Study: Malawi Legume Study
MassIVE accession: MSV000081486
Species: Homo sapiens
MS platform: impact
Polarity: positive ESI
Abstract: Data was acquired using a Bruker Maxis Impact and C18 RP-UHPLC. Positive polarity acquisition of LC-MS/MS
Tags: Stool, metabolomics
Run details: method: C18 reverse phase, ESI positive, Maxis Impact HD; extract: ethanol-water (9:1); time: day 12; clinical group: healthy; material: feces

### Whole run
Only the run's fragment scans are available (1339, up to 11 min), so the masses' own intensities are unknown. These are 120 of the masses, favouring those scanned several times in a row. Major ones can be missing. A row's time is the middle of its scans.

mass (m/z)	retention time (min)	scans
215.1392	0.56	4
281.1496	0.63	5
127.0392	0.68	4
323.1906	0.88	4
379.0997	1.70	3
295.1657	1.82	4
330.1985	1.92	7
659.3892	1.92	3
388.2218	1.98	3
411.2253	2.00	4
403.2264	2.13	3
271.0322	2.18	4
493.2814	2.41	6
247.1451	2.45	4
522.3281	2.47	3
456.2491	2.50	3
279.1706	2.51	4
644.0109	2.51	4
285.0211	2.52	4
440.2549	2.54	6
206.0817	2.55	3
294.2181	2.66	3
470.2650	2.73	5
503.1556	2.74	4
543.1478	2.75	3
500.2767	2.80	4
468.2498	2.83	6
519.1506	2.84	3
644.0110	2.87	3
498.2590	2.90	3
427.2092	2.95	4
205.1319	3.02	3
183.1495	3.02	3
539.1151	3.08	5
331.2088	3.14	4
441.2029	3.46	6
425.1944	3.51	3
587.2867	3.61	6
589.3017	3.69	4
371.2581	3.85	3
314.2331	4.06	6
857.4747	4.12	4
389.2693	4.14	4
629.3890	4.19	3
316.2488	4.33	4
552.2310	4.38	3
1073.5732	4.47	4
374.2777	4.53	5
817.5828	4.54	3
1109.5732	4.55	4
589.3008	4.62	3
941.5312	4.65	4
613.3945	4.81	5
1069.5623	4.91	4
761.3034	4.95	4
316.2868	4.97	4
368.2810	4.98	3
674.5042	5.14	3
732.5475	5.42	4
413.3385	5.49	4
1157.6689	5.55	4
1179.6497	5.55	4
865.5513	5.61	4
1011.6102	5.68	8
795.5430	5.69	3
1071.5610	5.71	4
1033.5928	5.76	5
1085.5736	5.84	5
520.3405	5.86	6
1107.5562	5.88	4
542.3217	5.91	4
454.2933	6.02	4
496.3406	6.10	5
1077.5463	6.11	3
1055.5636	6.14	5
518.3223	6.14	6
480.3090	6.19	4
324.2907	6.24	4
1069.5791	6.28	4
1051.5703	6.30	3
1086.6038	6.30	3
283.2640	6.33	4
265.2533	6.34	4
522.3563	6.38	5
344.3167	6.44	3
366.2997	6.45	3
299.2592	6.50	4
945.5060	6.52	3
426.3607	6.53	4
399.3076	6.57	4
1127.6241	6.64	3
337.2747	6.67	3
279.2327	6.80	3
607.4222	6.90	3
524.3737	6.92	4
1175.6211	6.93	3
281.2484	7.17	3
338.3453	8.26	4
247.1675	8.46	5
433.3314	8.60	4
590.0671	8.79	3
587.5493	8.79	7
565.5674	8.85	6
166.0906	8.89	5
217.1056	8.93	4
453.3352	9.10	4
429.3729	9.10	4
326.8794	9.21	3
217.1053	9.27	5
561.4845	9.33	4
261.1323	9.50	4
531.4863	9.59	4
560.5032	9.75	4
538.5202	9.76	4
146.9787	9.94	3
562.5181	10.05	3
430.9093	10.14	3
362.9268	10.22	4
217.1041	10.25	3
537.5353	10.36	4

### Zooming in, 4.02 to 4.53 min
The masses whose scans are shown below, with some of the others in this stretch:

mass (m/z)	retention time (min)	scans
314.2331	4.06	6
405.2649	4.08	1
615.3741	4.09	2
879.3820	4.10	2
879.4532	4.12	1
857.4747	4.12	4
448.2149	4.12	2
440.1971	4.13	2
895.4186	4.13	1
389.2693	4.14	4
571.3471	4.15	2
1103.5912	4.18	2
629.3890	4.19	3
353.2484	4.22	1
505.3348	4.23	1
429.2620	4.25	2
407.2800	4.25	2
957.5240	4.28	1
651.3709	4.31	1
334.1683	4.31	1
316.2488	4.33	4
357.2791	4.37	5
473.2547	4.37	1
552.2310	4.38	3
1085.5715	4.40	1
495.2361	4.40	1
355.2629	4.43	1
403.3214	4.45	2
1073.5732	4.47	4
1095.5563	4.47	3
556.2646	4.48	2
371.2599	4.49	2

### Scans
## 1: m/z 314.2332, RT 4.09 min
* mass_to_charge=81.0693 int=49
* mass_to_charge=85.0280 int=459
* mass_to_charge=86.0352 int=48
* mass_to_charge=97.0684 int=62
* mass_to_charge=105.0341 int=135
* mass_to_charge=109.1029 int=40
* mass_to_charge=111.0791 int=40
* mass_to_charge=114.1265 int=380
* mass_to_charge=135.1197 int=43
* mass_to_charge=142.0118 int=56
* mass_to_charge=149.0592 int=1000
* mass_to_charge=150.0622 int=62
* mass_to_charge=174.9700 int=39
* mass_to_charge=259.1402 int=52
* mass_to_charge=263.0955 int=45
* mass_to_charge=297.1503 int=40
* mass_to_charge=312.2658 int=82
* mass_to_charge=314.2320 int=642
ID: The ion is C17H32NO4+. This scan alone may not settle the call.
Peaks:
- m/z 314.2320 C17H32NO4+ precursor
- m/z 149.0592 C9H9O2+
- m/z 114.1265 C7H16N+
- m/z 105.0341 C7H5O+
- m/z 85.0280 C4H5O2+
- m/z 81.0693 C6H9+

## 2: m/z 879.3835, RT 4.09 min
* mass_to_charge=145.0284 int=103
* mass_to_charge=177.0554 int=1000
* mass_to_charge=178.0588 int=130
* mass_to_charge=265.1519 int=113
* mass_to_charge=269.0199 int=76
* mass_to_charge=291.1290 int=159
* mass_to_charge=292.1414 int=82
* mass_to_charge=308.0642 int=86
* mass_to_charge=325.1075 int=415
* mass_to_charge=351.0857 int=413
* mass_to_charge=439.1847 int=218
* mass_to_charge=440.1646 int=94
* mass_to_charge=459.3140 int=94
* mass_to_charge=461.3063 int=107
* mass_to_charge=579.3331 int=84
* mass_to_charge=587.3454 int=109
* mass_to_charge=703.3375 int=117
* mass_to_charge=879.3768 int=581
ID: Ion C48H55N4O12+, likely [M+H]+ of C48H54N4O12; structure open. This scan alone may not settle the call.
Peaks:
- m/z 879.3768 C48H55N4O12+ precursor
- m/z 461.3063 C31H41O3+
- m/z 291.1290 C10H19N4O6+
- m/z 177.0554 C10H9O3+
- m/z 145.0284 C9H5O2+

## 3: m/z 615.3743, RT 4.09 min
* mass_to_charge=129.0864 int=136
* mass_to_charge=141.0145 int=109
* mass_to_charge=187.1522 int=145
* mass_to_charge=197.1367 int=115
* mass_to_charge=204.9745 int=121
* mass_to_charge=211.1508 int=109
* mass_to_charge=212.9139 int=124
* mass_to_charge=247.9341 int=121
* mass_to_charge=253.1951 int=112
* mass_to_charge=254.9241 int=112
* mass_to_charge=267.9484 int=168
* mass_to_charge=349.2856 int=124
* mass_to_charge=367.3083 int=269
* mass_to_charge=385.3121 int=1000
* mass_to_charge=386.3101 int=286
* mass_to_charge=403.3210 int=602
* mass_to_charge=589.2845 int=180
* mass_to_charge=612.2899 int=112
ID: Ion C32H55O11+, likely [M+H]+ of C32H54O11; structure open.

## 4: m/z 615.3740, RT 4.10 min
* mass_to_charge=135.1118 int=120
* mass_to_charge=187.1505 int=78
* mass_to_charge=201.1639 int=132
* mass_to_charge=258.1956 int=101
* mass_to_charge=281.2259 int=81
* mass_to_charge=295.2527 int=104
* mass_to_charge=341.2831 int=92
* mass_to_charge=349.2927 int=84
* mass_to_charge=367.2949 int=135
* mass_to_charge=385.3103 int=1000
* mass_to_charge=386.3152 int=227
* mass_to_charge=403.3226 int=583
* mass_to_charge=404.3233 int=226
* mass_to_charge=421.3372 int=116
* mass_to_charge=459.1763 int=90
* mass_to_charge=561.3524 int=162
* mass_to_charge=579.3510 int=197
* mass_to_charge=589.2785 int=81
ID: Ion C32H55O11+, likely [M+H]+ of C32H54O11; structure open. Class: Steroids and steroid derivatives.
Peaks:
- m/z 579.3510 C32H51O9+ loss of 2 H2O
- m/z 403.3226 C26H43O3+
- m/z 385.3103 C26H41O2+
- m/z 349.2927 C19H41O5+
- m/z 341.2831 C24H37O+
- m/z 281.2259 C21H29+
- m/z 201.1639 C15H21+

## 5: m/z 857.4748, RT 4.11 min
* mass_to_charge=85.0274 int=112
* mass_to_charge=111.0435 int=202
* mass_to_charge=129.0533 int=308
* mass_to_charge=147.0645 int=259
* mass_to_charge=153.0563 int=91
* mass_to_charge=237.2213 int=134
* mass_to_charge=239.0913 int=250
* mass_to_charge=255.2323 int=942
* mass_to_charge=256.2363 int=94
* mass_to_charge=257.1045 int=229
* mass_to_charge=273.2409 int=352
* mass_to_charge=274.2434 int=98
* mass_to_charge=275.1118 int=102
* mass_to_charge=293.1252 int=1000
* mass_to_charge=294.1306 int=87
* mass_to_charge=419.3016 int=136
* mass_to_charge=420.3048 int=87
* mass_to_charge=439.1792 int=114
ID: Ion C40H73O19+, likely [M+H]+ of C40H72O19; structure open.
Candidates for C40H72O19 [M+H]+, with the chance of each:
- Operculinic acid C, CCCCCC(CCCCCCCCCC(=O)O)OC1OC(C)C(O)C(O)C1OC1OC(C)C(OC2OC(C)C(OC3OC(C)C(O)C(O)C3O)C(O)C2O)C(O)C1O, p=0.15
- CCCCCC(CCCCCCCCCC(=O)O)OC1OC(C)C(O)C(O)C1OC1OC(C)C(O)C(O)C1OC1OC(C)C(OC2OC(C)C(O)C(O)C2O)C(O)C1O, p=0.08
- none of these, p=0.77
Peaks:
- m/z 439.1792 C18H31O12+
- m/z 419.3016 C22H43O7+
- m/z 293.1252 C12H21O8+
- m/z 275.1118 C12H19O7+
- m/z 273.2409 C16H33O3+
- m/z 255.2323 C16H31O2+
- m/z 239.0913 C12H15O5+
- m/z 237.2213 C16H29O+
- m/z 147.0645 C6H11O4+
- m/z 111.0435 C6H7O2+
- m/z 85.0274 C4H5O2+

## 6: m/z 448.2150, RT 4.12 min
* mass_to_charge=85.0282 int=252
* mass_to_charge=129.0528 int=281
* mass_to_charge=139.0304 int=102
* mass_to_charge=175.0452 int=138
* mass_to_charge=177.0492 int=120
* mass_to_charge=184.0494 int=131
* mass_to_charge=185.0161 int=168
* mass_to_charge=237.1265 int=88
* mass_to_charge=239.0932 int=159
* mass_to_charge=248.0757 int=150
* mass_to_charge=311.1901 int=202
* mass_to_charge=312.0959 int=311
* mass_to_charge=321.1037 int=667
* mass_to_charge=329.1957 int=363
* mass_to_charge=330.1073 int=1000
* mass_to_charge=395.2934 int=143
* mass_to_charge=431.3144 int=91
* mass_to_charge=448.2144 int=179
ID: Low-mass fragments fit 85.0282 C4H5O2+.

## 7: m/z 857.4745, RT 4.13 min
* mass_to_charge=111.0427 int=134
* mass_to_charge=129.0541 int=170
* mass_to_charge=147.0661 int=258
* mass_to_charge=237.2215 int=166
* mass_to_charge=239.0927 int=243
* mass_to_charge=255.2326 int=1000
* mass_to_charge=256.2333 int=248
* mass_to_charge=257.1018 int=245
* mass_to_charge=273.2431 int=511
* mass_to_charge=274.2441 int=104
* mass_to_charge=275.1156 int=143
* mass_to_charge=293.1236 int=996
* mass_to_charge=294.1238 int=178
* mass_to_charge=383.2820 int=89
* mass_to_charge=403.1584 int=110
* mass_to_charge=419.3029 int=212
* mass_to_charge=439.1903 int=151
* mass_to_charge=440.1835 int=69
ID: Ion C40H73O19+, likely [M+H]+ of C40H72O19; structure open.
Candidates for C40H72O19 [M+H]+, with the chance of each:
- Operculinic acid C, CCCCCC(CCCCCCCCCC(=O)O)OC1OC(C)C(O)C(O)C1OC1OC(C)C(OC2OC(C)C(OC3OC(C)C(O)C(O)C3O)C(O)C2O)C(O)C1O, p=0.15
- CCCCCC(CCCCCCCCCC(=O)O)OC1OC(C)C(O)C(O)C1OC1OC(C)C(O)C(O)C1OC1OC(C)C(OC2OC(C)C(O)C(O)C2O)C(O)C1O, p=0.08
- none of these, p=0.77
Peaks:
- m/z 439.1903 C29H27O4+
- m/z 419.3029 C22H43O7+
- m/z 403.1584 C18H27O10+
- m/z 383.2820 C22H39O5+
- m/z 294.1238 C19H18O3+•
- m/z 293.1236 C12H21O8+
- m/z 273.2431 C16H33O3+
- m/z 257.1018 C12H17O6+
- m/z 255.2326 C16H31O2+
- m/z 239.0927 C12H15O5+
- m/z 237.2215 C16H29O+
- m/z 147.0661 C6H11O4+
- m/z 129.0541 C6H9O3+

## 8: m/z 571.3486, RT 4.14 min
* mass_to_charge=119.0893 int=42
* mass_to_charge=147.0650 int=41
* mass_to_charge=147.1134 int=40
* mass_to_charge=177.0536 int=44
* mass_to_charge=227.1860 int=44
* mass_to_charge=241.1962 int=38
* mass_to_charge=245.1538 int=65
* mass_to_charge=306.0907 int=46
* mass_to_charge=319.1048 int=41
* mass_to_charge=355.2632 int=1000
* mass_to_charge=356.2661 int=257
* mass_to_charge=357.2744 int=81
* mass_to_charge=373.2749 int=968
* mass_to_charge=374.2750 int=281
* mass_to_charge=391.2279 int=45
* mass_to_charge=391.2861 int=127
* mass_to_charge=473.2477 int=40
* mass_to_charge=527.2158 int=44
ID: The ion is C30H51O10+. Much of the strong signal is not assigned to this ion.

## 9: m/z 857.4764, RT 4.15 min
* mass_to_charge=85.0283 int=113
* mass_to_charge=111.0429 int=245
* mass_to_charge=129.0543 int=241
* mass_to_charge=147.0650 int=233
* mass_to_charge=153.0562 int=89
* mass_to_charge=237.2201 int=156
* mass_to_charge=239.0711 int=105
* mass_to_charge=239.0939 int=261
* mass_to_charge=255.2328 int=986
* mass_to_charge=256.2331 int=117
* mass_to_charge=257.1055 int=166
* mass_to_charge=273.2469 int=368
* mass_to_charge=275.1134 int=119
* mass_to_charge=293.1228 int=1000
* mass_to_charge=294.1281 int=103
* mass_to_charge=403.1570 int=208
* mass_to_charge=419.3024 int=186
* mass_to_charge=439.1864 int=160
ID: Ion C40H73O19+, likely [M+H]+ of C40H72O19; structure open.
Candidates for C40H72O19 [M+H]+, with the chance of each:
- Operculinic acid C, CCCCCC(CCCCCCCCCC(=O)O)OC1OC(C)C(O)C(O)C1OC1OC(C)C(OC2OC(C)C(OC3OC(C)C(O)C(O)C3O)C(O)C2O)C(O)C1O, p=0.15
- CCCCCC(CCCCCCCCCC(=O)O)OC1OC(C)C(O)C(O)C1OC1OC(C)C(O)C(O)C1OC1OC(C)C(OC2OC(C)C(O)C(O)C2O)C(O)C1O, p=0.08
- none of these, p=0.77
Peaks:
- m/z 419.3024 C22H43O7+
- m/z 293.1228 C12H21O8+
- m/z 275.1134 C12H19O7+
- m/z 255.2328 C16H31O2+
- m/z 239.0711 C15H11O3+
- m/z 237.2201 C16H29O+
- m/z 147.0650 C6H11O4+
- m/z 129.0543 C6H9O3+
- m/z 111.0429 C6H7O2+
- m/z 85.0283 C4H5O2+

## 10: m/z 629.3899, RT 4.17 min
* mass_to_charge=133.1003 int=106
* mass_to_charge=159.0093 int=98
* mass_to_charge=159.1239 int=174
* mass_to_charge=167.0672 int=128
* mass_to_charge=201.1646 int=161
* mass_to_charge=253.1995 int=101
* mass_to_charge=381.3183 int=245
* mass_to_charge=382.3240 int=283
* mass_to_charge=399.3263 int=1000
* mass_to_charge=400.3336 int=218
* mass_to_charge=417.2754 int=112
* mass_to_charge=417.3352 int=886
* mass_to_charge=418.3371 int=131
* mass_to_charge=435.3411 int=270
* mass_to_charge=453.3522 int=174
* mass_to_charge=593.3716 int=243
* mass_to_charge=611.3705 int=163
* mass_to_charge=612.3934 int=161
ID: Ion formula probably C33H57O11+. Class: Steroids and steroid derivatives.
Peaks:
- m/z 593.3716 C33H53O9+ loss of 2 H2O
- m/z 417.3352 C27H45O3+
- m/z 400.3336 C27H44O2+•
- m/z 399.3263 C27H43O2+
- m/z 382.3240 C27H42O+•
- m/z 201.1646 C15H21+
- m/z 133.1003 C10H13+

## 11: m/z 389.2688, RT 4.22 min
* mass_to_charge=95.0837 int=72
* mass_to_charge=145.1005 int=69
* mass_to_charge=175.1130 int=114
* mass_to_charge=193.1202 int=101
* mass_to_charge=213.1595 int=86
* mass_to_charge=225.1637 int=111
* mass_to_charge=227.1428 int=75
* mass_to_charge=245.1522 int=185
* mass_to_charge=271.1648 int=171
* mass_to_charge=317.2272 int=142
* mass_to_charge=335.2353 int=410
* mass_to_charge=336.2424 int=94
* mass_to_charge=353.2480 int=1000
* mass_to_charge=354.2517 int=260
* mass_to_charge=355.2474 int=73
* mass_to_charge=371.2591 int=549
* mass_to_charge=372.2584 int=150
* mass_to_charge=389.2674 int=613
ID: The ion is C24H37O4+. Class: Steroids and steroid derivatives.
Peaks:
- m/z 389.2674 C24H37O4+ precursor
- m/z 371.2591 C24H35O3+ loss of H2O
- m/z 353.2480 C24H33O2+ loss of 2 H2O
- m/z 335.2353 C24H31O+ loss of 3 H2O
- m/z 317.2272 C24H29+
- m/z 245.1522 C16H21O2+
- m/z 227.1428 C16H19O+
- m/z 225.1637 C17H21+
- m/z 175.1130 C12H15O+
- m/z 145.1005 C11H13+

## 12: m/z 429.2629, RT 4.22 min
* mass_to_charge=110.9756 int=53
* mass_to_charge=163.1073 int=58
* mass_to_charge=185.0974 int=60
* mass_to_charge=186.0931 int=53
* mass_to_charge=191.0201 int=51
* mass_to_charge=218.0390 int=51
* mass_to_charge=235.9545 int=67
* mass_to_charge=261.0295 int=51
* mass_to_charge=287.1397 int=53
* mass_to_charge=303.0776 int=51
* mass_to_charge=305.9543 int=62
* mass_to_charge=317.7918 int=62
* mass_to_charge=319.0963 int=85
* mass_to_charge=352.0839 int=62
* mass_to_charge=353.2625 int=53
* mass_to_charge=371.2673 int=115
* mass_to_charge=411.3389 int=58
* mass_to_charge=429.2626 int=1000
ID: Ion formula probably C24H38NaO5+. This scan alone may not settle the call.

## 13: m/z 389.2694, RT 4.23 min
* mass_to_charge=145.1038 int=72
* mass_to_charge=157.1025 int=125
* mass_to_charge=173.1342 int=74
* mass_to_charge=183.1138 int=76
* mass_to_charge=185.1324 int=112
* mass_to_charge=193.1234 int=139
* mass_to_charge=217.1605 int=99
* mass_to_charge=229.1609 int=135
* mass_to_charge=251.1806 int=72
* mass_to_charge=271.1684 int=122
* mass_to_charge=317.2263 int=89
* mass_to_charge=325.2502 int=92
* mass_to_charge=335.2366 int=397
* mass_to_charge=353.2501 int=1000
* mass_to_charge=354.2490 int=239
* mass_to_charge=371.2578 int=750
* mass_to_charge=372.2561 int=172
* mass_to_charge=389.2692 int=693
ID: [M+H-H2O]+ of C24H38O5; best candidate, uncertain: 7-Ketodeoxycholic acid, CC(CCC(=O)O)C1CCC2C3C(=O)CC4CC(O)CCC4(C)C3CC(O)C12C. Class: Steroids and steroid derivatives.
Candidates, with the chance of each:
- 7-Ketodeoxycholic acid, CC(CCC(=O)O)C1CCC2C3C(=O)CC4CC(O)CCC4(C)C3CC(O)C12C as [M+H-H2O]+, p=0.68
- CC(CCC(=O)O)C1CCC2C3=CCC4CC(O)CCC4(C)C3=CC(O)C21C as [M+H]+, p=0.04
- none of these, p=0.28
Peaks:
- m/z 389.2692 C24H37O4+ precursor
- m/z 371.2578 C24H35O3+ loss of H2O
- m/z 353.2501 C24H33O2+ loss of 2 H2O
- m/z 335.2366 C24H31O+ loss of 3 H2O
- m/z 325.2502 C23H33O+ loss of CH2O2 + H2O
- m/z 317.2263 C24H29+
- m/z 271.1684 C18H23O2+
- m/z 193.1234 C12H17O2+
- m/z 185.1324 C14H17+

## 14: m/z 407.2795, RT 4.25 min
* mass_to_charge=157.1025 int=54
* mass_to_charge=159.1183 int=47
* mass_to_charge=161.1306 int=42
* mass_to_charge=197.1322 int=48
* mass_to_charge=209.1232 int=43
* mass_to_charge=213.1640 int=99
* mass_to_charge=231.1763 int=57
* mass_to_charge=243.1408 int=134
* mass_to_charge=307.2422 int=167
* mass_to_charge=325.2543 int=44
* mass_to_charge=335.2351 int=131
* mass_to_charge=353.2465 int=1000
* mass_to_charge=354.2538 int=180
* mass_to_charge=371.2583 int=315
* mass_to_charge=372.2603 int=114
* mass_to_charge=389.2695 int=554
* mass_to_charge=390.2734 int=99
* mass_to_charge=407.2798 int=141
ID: The ion is C24H39O5+. Class: Steroids and steroid derivatives.
Peaks:
- m/z 407.2798 C24H39O5+ precursor
- m/z 389.2695 C24H37O4+ loss of H2O
- m/z 371.2583 C24H35O3+ loss of 2 H2O
- m/z 354.2538 C24H34O2+•
- m/z 353.2465 C24H33O2+ loss of 3 H2O
- m/z 335.2351 C24H31O+
- m/z 325.2543 C23H33O+
- m/z 307.2422 C23H31+
- m/z 213.1640 C16H21+
- m/z 197.1322 C15H17+

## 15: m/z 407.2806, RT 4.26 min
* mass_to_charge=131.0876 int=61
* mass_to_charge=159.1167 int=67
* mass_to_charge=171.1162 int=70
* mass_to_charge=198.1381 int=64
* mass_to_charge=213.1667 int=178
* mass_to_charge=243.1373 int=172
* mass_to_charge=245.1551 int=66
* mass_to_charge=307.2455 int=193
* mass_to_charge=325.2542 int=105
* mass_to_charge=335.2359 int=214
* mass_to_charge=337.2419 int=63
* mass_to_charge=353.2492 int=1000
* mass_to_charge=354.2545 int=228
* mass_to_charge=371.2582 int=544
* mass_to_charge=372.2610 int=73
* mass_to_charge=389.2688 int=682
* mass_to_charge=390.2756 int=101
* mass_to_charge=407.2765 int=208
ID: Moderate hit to 3-alpha-7-beta-12-keto, CC(CCC(=O)O)C1CCC2C3C(O)CC4CC(O)CCC4(C)C3CC(=O)C12C; C24H38O5 as [M+H]+. The formula is firmer than the structure. Ambiguous: 7-Ketodeoxycholic acid (CC(CCC(=O)O)C1CCC2C3C(=O)CC4CC(O)CCC4(C)C3CC(O)C12C) fits too. Compound class: Lipids and lipid-like molecules / Steroids and steroid derivatives.
Peaks:
- m/z 407.2765 C24H39O5+ precursor
- m/z 389.2688 C24H37O4+ loss of H2O
- m/z 371.2582 C24H35O3+ loss of 2 H2O
- m/z 353.2492 C24H33O2+ loss of 3 H2O
- m/z 335.2359 C24H31O+
- m/z 325.2542 C23H33O+
- m/z 307.2455 C16H35O5+
- m/z 245.1551 C16H21O2+
- m/z 171.1162 C13H15+
- m/z 159.1167 C12H15+

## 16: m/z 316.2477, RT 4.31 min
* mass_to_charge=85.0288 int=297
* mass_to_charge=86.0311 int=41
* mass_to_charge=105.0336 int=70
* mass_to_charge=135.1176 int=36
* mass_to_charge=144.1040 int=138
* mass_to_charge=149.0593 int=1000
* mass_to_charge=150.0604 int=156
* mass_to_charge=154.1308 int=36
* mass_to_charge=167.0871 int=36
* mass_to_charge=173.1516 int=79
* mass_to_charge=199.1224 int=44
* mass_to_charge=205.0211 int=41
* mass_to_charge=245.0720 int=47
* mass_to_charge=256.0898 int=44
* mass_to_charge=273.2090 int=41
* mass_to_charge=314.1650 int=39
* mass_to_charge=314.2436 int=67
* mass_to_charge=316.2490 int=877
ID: The ion is C17H34NO4+. Class: Fatty Acyls. This scan alone may not settle the call.
Peaks:
- m/z 316.2490 C17H34NO4+ precursor
- m/z 149.0593 C9H9O2+
- m/z 105.0336 C7H5O+
- m/z 85.0288 C4H5O2+

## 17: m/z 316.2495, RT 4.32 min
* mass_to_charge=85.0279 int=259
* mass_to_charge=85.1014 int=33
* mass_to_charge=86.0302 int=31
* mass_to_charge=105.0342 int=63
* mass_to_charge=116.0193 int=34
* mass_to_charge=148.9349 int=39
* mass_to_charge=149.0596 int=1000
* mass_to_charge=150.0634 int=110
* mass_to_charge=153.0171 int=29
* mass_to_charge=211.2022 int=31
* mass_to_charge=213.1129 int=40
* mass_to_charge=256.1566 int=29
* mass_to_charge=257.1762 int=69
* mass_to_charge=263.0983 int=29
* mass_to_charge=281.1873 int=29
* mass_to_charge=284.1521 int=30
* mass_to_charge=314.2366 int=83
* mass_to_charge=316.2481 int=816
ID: The ion is C17H34NO4+. Class: Fatty Acyls. This scan alone may not settle the call.
Peaks:
- m/z 316.2481 C17H34NO4+ precursor
- m/z 257.1762 C14H25O4+ loss of C3H9N
- m/z 149.0596 C9H9O2+
- m/z 105.0342 C7H5O+
- m/z 85.0279 C4H5O2+

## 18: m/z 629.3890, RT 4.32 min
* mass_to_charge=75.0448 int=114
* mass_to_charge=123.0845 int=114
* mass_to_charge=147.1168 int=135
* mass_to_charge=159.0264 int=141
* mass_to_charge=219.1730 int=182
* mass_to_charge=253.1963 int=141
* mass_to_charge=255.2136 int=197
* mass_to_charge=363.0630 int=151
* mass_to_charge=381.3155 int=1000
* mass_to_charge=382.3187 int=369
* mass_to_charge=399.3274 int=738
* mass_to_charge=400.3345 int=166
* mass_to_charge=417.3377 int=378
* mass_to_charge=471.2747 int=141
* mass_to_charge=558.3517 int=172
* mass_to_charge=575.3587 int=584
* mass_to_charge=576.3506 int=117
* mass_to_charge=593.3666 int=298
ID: Ion formula probably C33H57O11+. Class: Steroids and steroid derivatives.
Peaks:
- m/z 593.3666 C33H53O9+ loss of 2 H2O
- m/z 576.3506 C29H52O11+•
- m/z 575.3587 C33H51O8+ loss of 3 H2O
- m/z 558.3517 C33H50O7+•
- m/z 417.3377 C27H45O3+
- m/z 400.3345 C27H44O2+•
- m/z 399.3274 C27H43O2+
- m/z 253.1963 C19H25+
- m/z 219.1730 C15H23O+
- m/z 147.1168 C11H15+
- m/z 75.0448 C3H7O2+

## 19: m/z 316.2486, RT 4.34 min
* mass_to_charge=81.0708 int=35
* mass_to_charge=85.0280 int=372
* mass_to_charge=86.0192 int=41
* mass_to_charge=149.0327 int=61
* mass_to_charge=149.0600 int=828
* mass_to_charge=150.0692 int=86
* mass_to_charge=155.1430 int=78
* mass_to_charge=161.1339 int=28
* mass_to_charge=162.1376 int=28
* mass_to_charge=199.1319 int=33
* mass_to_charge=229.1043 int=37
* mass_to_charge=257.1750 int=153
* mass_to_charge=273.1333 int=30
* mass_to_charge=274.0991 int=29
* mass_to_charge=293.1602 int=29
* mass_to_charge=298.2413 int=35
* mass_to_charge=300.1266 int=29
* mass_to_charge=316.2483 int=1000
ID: The ion is C17H34NO4+. Class: Fatty Acyls.
Peaks:
- m/z 316.2483 C17H34NO4+ precursor
- m/z 257.1750 C14H25O4+ loss of C3H9N
- m/z 155.1430 C10H19O+
- m/z 149.0600 C9H9O2+
- m/z 85.0280 C4H5O2+
- m/z 81.0708 C6H9+

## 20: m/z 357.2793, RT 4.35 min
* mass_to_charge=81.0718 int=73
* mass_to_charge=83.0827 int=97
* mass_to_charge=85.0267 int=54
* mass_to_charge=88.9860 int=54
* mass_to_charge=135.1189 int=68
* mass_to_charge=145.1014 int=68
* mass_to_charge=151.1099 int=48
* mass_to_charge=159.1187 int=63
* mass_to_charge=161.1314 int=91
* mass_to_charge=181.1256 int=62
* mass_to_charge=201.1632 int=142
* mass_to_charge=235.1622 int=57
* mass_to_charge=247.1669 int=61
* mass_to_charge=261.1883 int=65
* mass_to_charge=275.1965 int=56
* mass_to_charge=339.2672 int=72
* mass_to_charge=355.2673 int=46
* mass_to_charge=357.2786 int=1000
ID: The ion is C24H37O2+.

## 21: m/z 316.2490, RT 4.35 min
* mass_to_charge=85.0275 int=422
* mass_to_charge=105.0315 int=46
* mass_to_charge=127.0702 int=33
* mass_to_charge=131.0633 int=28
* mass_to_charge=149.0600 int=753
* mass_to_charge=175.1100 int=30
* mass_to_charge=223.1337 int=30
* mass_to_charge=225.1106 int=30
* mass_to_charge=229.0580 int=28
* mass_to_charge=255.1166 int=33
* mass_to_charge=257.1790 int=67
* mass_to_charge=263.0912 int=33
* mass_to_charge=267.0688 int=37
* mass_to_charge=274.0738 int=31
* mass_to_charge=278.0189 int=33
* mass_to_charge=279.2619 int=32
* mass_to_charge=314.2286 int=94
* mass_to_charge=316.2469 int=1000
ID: Ion formula probably C17H34NO4+. Class: Fatty Acyls.
Peaks:
- m/z 316.2469 C17H34NO4+ precursor
- m/z 149.0600 C9H9O2+
- m/z 85.0275 C4H5O2+

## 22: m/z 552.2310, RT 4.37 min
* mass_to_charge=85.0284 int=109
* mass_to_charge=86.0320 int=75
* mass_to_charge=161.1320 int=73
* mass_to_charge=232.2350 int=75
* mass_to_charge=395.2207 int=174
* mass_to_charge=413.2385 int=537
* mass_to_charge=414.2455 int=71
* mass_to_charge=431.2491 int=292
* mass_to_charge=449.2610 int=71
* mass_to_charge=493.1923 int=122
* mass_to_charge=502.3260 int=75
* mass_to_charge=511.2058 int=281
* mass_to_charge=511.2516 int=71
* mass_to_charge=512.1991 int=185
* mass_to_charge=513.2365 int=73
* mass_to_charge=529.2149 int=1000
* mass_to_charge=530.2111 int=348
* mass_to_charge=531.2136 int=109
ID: Low-mass fragments fit 161.1320 C12H17+, 85.0284 C4H5O2+.

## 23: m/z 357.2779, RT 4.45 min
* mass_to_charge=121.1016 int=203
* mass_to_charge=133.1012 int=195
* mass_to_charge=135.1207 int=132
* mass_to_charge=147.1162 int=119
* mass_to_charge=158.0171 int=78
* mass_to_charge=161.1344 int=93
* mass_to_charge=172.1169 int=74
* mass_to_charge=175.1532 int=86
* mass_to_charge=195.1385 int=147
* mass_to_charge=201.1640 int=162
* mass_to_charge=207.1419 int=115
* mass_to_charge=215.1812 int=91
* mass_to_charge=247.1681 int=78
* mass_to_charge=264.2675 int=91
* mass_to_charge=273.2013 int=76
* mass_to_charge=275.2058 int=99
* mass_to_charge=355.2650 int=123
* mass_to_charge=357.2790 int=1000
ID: The ion is C24H37O2+.

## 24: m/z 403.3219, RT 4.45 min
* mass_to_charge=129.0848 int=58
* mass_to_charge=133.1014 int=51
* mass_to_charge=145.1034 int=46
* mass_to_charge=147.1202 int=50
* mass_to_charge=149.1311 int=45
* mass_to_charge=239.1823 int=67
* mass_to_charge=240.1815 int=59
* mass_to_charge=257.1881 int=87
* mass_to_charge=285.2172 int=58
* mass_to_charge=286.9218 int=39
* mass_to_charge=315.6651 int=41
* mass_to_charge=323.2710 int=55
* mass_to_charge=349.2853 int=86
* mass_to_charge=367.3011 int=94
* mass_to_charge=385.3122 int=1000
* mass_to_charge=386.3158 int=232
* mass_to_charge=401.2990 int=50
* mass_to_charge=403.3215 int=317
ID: Ion C26H43O3+, likely [M+H]+ of C26H42O3; structure open.
Peaks:
- m/z 403.3215 C26H43O3+ precursor
- m/z 385.3122 C26H41O2+ loss of H2O
- m/z 367.3011 C26H39O+ loss of 2 H2O
- m/z 323.2710 C24H35+
- m/z 257.1881 C18H25O+
- m/z 133.1014 C10H13+

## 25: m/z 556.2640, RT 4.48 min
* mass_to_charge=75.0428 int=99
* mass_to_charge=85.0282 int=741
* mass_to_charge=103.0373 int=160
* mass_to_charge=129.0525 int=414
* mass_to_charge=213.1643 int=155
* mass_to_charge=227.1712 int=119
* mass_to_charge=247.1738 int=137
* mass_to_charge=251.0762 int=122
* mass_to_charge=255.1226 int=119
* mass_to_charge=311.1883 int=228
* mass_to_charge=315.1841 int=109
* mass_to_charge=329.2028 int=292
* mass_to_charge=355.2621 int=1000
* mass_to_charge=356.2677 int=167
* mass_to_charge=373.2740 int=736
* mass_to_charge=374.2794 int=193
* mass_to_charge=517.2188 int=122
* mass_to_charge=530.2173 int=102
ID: Low-mass fragments fit 85.0282 C4H5O2+, 75.0428 C3H7O2+.

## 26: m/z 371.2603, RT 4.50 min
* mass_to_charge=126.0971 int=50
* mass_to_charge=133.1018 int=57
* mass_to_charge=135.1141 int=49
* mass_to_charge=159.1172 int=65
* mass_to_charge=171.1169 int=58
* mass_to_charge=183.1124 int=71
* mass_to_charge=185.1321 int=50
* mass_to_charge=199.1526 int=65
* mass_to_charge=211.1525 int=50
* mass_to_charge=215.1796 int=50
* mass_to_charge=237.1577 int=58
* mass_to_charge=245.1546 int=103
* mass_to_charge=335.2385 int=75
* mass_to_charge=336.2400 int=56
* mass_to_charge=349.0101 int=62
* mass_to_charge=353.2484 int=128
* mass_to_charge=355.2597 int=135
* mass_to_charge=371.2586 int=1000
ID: Ion formula probably C24H35O3+.

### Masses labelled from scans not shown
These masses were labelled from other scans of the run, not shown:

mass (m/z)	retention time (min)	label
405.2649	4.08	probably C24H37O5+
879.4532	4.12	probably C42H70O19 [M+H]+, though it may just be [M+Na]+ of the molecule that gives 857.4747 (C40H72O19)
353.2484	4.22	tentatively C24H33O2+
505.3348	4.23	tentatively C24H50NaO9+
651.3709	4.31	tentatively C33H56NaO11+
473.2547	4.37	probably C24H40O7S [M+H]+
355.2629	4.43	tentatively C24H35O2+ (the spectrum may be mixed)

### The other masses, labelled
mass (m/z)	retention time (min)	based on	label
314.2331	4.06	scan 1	probably C17H32NO4+
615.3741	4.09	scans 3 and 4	probably C32H54O11 [M+H]+
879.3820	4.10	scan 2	probably C48H54N4O12 [M+H]+
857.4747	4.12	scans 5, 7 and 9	probably C40H72O19 [M+H]+
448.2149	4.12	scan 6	no label
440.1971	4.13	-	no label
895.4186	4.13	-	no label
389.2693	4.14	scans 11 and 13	tentatively 7-Ketodeoxycholic acid, C24H38O5 [M+H-H2O]+
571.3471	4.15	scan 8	probably C30H51O10+ (the spectrum may be mixed)
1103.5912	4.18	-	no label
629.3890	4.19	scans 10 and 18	tentatively C33H57O11+
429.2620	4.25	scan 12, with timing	probably [M+Na]+ of the molecule that gives 407.2800 (tentatively 3-alpha-7-beta-12-keto or an isomer)
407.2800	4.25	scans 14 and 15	tentatively 3-alpha-7-beta-12-keto or an isomer, C24H38O5 [M+H]+
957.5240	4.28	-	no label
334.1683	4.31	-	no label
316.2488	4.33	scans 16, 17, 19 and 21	probably C17H34NO4+
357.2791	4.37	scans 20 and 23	probably C24H37O2+
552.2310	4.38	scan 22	no label
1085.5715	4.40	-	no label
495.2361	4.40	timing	probably [M+Na]+ of the molecule that gives 473.2547 (C24H40O7S)
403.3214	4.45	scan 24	probably C26H42O3 [M+H]+
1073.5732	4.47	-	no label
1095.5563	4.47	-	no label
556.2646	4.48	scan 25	no label
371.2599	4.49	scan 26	tentatively C24H35O3+

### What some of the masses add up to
- At 4.25 min, 2 masses probably come from one molecule, tentatively 3-alpha-7-beta-12-keto or an isomer (C24H38O5): 407.2800 [M+H]+ and 429.2620 [M+Na]+.
- At 4.37 min, 2 masses probably come from one molecule, C24H40O7S: 473.2547 [M+H]+ and 495.2361 [M+Na]+.